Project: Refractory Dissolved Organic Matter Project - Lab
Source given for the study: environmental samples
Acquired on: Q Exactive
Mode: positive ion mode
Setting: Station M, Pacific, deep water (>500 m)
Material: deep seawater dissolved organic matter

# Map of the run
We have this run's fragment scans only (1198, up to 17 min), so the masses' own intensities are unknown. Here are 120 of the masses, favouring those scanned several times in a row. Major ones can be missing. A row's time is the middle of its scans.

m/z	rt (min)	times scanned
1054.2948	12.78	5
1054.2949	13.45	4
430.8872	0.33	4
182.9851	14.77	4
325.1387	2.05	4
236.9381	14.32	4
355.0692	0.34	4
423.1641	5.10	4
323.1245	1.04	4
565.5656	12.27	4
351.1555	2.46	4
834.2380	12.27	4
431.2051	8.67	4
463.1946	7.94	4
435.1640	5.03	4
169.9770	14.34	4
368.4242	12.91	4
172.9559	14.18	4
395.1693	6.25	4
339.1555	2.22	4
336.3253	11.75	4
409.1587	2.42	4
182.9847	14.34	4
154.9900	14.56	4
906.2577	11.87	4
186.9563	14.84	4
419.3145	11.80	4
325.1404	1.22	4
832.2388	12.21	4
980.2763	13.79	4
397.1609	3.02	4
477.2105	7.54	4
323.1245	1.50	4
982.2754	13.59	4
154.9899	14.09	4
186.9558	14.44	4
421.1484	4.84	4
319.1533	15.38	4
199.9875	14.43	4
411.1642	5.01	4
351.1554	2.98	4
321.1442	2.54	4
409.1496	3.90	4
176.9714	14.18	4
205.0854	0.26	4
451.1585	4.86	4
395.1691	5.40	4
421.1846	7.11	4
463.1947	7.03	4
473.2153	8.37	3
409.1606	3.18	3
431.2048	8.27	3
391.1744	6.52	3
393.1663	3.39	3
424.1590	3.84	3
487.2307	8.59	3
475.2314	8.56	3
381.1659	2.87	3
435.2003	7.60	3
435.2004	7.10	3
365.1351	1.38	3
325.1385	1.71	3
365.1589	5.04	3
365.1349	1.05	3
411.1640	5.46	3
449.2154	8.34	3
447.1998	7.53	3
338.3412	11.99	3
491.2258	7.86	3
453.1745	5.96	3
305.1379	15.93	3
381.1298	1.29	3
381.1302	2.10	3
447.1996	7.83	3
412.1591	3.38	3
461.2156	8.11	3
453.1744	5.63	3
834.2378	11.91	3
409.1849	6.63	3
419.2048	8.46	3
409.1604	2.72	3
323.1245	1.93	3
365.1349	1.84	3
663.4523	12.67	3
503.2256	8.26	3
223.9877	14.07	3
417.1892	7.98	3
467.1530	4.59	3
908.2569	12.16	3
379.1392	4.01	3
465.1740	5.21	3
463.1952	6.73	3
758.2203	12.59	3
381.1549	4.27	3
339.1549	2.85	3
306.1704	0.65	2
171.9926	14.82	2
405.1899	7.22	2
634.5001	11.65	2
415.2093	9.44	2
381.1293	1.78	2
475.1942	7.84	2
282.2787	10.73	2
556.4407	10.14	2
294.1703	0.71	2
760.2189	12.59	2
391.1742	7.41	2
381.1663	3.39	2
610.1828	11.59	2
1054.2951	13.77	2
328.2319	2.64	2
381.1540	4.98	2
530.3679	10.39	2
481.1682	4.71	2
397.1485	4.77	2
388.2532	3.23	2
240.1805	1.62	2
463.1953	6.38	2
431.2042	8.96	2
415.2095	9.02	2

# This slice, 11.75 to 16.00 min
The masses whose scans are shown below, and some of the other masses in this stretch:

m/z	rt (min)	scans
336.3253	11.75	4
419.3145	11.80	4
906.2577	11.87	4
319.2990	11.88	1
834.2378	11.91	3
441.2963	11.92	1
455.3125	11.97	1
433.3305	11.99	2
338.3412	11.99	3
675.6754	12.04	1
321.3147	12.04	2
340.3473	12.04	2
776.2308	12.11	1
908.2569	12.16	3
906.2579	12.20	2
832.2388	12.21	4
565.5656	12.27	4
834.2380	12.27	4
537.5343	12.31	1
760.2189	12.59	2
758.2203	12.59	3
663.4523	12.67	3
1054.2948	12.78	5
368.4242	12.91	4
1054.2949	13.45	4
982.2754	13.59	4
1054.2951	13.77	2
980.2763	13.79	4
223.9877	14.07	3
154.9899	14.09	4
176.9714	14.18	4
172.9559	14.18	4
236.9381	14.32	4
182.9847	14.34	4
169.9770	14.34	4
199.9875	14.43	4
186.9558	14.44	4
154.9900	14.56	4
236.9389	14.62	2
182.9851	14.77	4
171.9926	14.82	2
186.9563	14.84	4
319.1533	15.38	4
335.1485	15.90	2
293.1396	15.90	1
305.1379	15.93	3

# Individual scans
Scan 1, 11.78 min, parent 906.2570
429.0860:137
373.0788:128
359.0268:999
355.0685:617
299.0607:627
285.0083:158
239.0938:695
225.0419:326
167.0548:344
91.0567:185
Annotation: Likely siloxane background ion. (p = 0.95)

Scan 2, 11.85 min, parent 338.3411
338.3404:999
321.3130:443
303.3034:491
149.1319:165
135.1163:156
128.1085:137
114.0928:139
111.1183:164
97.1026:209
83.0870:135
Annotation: C22H44NO+; most likely C22H43NO as [M+H]+. No structure assigned. This scan alone may not settle the call. (p = 0.70).
Chance of each structure for C22H43NO [M+H]+: N-cyclohexylhexadecanamide, CCCCCCCCCCCCCCCC(=O)NC1CCCCC1: 0.10; something else: 0.90
Peak assignments: 135.1163 C10H15+; 149.1319 C11H17+; 303.3034 C22H39+ loss of H2O + NH3; 321.3130 C22H41O+ loss of NH3; 338.3404 precursor

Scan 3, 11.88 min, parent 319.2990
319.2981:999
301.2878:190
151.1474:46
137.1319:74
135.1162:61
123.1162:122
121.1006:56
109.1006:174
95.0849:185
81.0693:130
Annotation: Composition C22H39O+; not identified further. (p = 1.00).
Peak assignments: 81.0693 C6H9+; 95.0849 C7H11+; 109.1006 C8H13+; 121.1006 C9H13+ loss of C13H26O; 123.1162 C9H15+ loss of C13H24O; 135.1162 C10H15+ loss of C12H24O; 137.1319 C10H17+ loss of C12H22O; 151.1474 C11H19+ loss of C11H20O; 301.2878 C22H37+ loss of H2O; 319.2981 precursor

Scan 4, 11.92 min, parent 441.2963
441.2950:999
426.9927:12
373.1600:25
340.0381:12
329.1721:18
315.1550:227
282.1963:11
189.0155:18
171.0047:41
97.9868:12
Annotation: C26H42NaO4+; most likely C26H42O4 as [M+Na]+. No structure assigned. This scan alone may not settle the call. (p = 0.78).
Peak assignments: 189.0155 C8H6NaO4+; 315.1550 C17H24NaO4+ loss of C9H18; 441.2950 precursor

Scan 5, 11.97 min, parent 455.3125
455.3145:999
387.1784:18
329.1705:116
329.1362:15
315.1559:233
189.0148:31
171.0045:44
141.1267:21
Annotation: Tentative formulas, best first: C22H48O7P+, score 0.63. If right, neutral C22H47O7P, [M+H]+. Under C22H48O7P+: assigned product ions: 329.1705 C13H30O7P+, 315.1559 C12H28O7P+, 189.0148 C3H10O7P+, 171.0045 C3H8O6P+, 141.1267 C9H17O+.

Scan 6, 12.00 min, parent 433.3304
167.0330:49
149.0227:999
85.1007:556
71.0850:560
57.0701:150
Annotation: C27H45O4+; most likely C27H44O4 as [M+H]+. No structure assigned. (p = 0.91). Class: Benzene and substituted derivatives.
Chance of each structure for C27H44O4 [M+H]+: CC(C)CCCCCCCOC(=O)c1ccccc1C(=O)OCCCCCCC(C)C: 0.14; 2-O-decyl 1-O-nonyl benzene-1,2-dicarboxylate, CCCCCCCCCCOC(=O)c1ccccc1C(=O)OCCCCCCCCC: 0.09; something else: 0.77
Peak assignments: 57.0701 C4H9+; 71.0850 C5H11+; 85.1007 C6H13+; 149.0227 C8H5O3+; 167.0330 C8H7O4+

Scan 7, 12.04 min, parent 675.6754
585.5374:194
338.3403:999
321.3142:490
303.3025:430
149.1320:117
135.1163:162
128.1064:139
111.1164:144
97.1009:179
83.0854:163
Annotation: Comes out with scan 2, and together they fit one molecule, C22H43NO, as [M+H]+ there and [2M+H]+ here. That would make the ion C44H87N2O2+.
Peak assignments: 83.0854 C6H11+; 97.1009 C7H13+; 111.1164 C8H15+; 128.1064 C7H14NO+; 135.1163 C10H15+; 149.1320 C11H17+; 303.3025 C22H39+; 321.3142 C22H41O+; 338.3403 C22H44NO+

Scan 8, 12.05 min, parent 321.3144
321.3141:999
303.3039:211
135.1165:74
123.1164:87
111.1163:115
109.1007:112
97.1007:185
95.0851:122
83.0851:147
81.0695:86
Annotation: Appears at about the same time as scan 2, and the two masses fit one molecule, C22H43NO, as [M+H]+ there and [M+H-NH3]+ here. So this ion is probably C22H41O+.
Peak assignments: 81.0695 C6H9+; 83.0851 C6H11+; 95.0851 C7H11+; 97.1007 C7H13+; 109.1007 C8H13+; 111.1163 C8H15+; 123.1164 C9H15+ loss of C13H26O; 135.1165 C10H15+ loss of C12H26O; 303.3039 C22H39+ loss of H2O; 321.3141 precursor

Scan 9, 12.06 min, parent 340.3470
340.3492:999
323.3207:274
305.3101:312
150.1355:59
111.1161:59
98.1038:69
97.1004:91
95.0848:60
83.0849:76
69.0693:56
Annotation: Precursor loses NH3 to 323.3207, H2O + NH3 to 305.3101. Low-mass fragments fit 111.1161 C8H15+, 97.1004 C7H13+, 95.0848 C7H11+, 83.0849 C6H11+, 69.0693 C5H9+.

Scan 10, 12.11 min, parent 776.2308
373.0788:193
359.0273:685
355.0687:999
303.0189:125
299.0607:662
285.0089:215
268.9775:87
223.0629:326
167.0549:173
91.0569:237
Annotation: Likely siloxane background ion. (p = 0.95)

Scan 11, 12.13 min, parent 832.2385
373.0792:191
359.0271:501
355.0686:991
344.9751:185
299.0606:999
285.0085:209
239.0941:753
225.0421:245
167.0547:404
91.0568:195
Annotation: Likely siloxane background ion. (p = 0.95)

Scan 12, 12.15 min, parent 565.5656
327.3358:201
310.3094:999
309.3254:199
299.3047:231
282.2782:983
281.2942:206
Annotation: Likely N-[2-(hexadecanoylamino)ethyl]octadecanamide, CCCCCCCCCCCCCCCCCC(=O)NCCNC(=O)CCCCCCCCCCCCCCC or a close isomer (C36H72N2O2, [M+H]+). (p = 0.73). Class: Fatty Acyls.
Peak assignments: 281.2942 C18H37N2+; 282.2782 C18H36NO+; 299.3047 C18H39N2O+; 309.3254 C20H41N2+; 310.3094 C20H40NO+; 327.3358 C20H43N2O+

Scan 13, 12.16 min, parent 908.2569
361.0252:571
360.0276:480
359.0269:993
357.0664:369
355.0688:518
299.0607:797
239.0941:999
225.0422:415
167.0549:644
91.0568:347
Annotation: Likely siloxane background ion. (p = 0.95)

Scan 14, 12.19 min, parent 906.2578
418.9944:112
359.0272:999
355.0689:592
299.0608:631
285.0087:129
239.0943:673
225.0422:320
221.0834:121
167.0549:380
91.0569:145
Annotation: Likely siloxane background ion. (p = 0.95)

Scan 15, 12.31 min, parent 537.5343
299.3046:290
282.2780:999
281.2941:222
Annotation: Likely N-[2-(hexadecanoylamino)ethyl]hexadecanamide, CCCCCCCCCCCCCCCC(=O)NCCNC(=O)CCCCCCCCCCCCCCC or a close isomer (C34H68N2O2, [M+H]+). (p = 0.73). Class: Fatty Acyls.
Peak assignments: 281.2941 C18H37N2+; 282.2780 C18H36NO+; 299.3046 C18H39N2O+

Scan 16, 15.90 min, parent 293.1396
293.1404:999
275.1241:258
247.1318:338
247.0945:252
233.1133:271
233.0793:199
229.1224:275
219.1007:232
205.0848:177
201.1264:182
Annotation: Precursor loses CH2O2 + H2O to 229.1224.

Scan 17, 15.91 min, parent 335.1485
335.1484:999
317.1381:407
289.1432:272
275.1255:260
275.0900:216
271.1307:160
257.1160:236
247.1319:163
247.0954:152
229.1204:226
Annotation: Composition C18H23O6+; not identified further. (p = 1.00).
Peak assignments: 229.1204 C15H17O2+ loss of C3H6O4; 247.0954 C14H15O4+ loss of C4H8O2; 247.1319 C15H19O3+ loss of C3H4O3; 257.1160 C16H17O3+ loss of C2H6O3; 275.0900 C15H15O5+ loss of C3H8O; 289.1432 C17H21O4+ loss of CH2O2; 317.1381 C18H21O5+ loss of H2O; 335.1484 precursor

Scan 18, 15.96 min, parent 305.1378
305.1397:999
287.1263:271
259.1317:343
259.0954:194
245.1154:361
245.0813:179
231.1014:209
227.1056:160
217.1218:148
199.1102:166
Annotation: Precursor loses H2O to 287.1263, CH2O2 to 259.1317, C2H6O to 259.0954, C2H4O2 to 245.1154.

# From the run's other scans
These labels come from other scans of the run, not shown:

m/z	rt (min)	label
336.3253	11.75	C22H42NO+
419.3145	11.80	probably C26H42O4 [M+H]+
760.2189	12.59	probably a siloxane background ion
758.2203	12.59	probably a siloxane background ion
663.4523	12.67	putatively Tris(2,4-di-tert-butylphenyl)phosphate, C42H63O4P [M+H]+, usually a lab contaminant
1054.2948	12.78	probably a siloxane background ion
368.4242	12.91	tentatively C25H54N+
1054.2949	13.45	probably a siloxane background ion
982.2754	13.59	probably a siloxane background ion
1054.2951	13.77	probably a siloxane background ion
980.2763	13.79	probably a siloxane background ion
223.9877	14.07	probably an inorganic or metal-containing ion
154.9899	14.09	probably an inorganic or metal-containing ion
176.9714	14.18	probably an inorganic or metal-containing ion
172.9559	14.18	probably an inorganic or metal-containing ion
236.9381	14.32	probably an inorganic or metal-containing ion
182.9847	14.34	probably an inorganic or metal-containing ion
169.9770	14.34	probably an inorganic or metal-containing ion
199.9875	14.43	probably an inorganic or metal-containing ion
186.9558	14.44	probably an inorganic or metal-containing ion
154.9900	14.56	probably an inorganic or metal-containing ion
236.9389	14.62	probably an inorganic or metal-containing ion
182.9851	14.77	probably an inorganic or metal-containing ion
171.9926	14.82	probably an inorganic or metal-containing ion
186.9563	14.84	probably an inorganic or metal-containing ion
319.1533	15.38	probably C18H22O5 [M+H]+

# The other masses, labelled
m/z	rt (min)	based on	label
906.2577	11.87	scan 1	probably a siloxane background ion
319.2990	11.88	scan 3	C22H39O+
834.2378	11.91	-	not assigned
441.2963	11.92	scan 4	probably C26H42O4 [M+Na]+
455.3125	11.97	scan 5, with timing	probably [M+Na]+ of the molecule that gives 433.3305 (C27H44O4)
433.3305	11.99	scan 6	probably C27H44O4 [M+H]+
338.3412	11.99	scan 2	probably C22H43NO [M+H]+
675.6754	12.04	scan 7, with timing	probably [2M+H]+ of the molecule that gives 338.3412 (C22H43NO)
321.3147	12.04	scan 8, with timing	probably [M+H-NH3]+ of the molecule that gives 338.3412 (C22H43NO)
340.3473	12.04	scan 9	not assigned
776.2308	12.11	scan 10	probably a siloxane background ion
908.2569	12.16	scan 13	probably a siloxane background ion
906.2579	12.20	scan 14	probably a siloxane background ion
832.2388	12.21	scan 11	probably a siloxane background ion
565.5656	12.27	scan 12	likely N-[2-(hexadecanoylamino)ethyl]octadecanamide or an isomer, C36H72N2O2 [M+H]+, usually a lab contaminant
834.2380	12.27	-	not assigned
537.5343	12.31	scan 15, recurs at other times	likely N-[2-(hexadecanoylamino)ethyl]hexadecanamide or an isomer, C34H68N2O2 [M+H]+, usually a lab contaminant (perhaps background, or a peak's tail)
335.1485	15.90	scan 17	C18H23O6+
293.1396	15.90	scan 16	not assigned
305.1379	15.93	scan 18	not assigned

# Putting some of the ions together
- At 11.99 min, 2 masses probably come from one molecule, C27H44O4: 433.3305 [M+H]+ and 455.3125 [M+Na]+.
- At 11.99 min, 3 masses probably come from one molecule, C22H43NO: 338.3412 [M+H]+, 675.6754 [2M+H]+ and 321.3147 [M+H-NH3]+.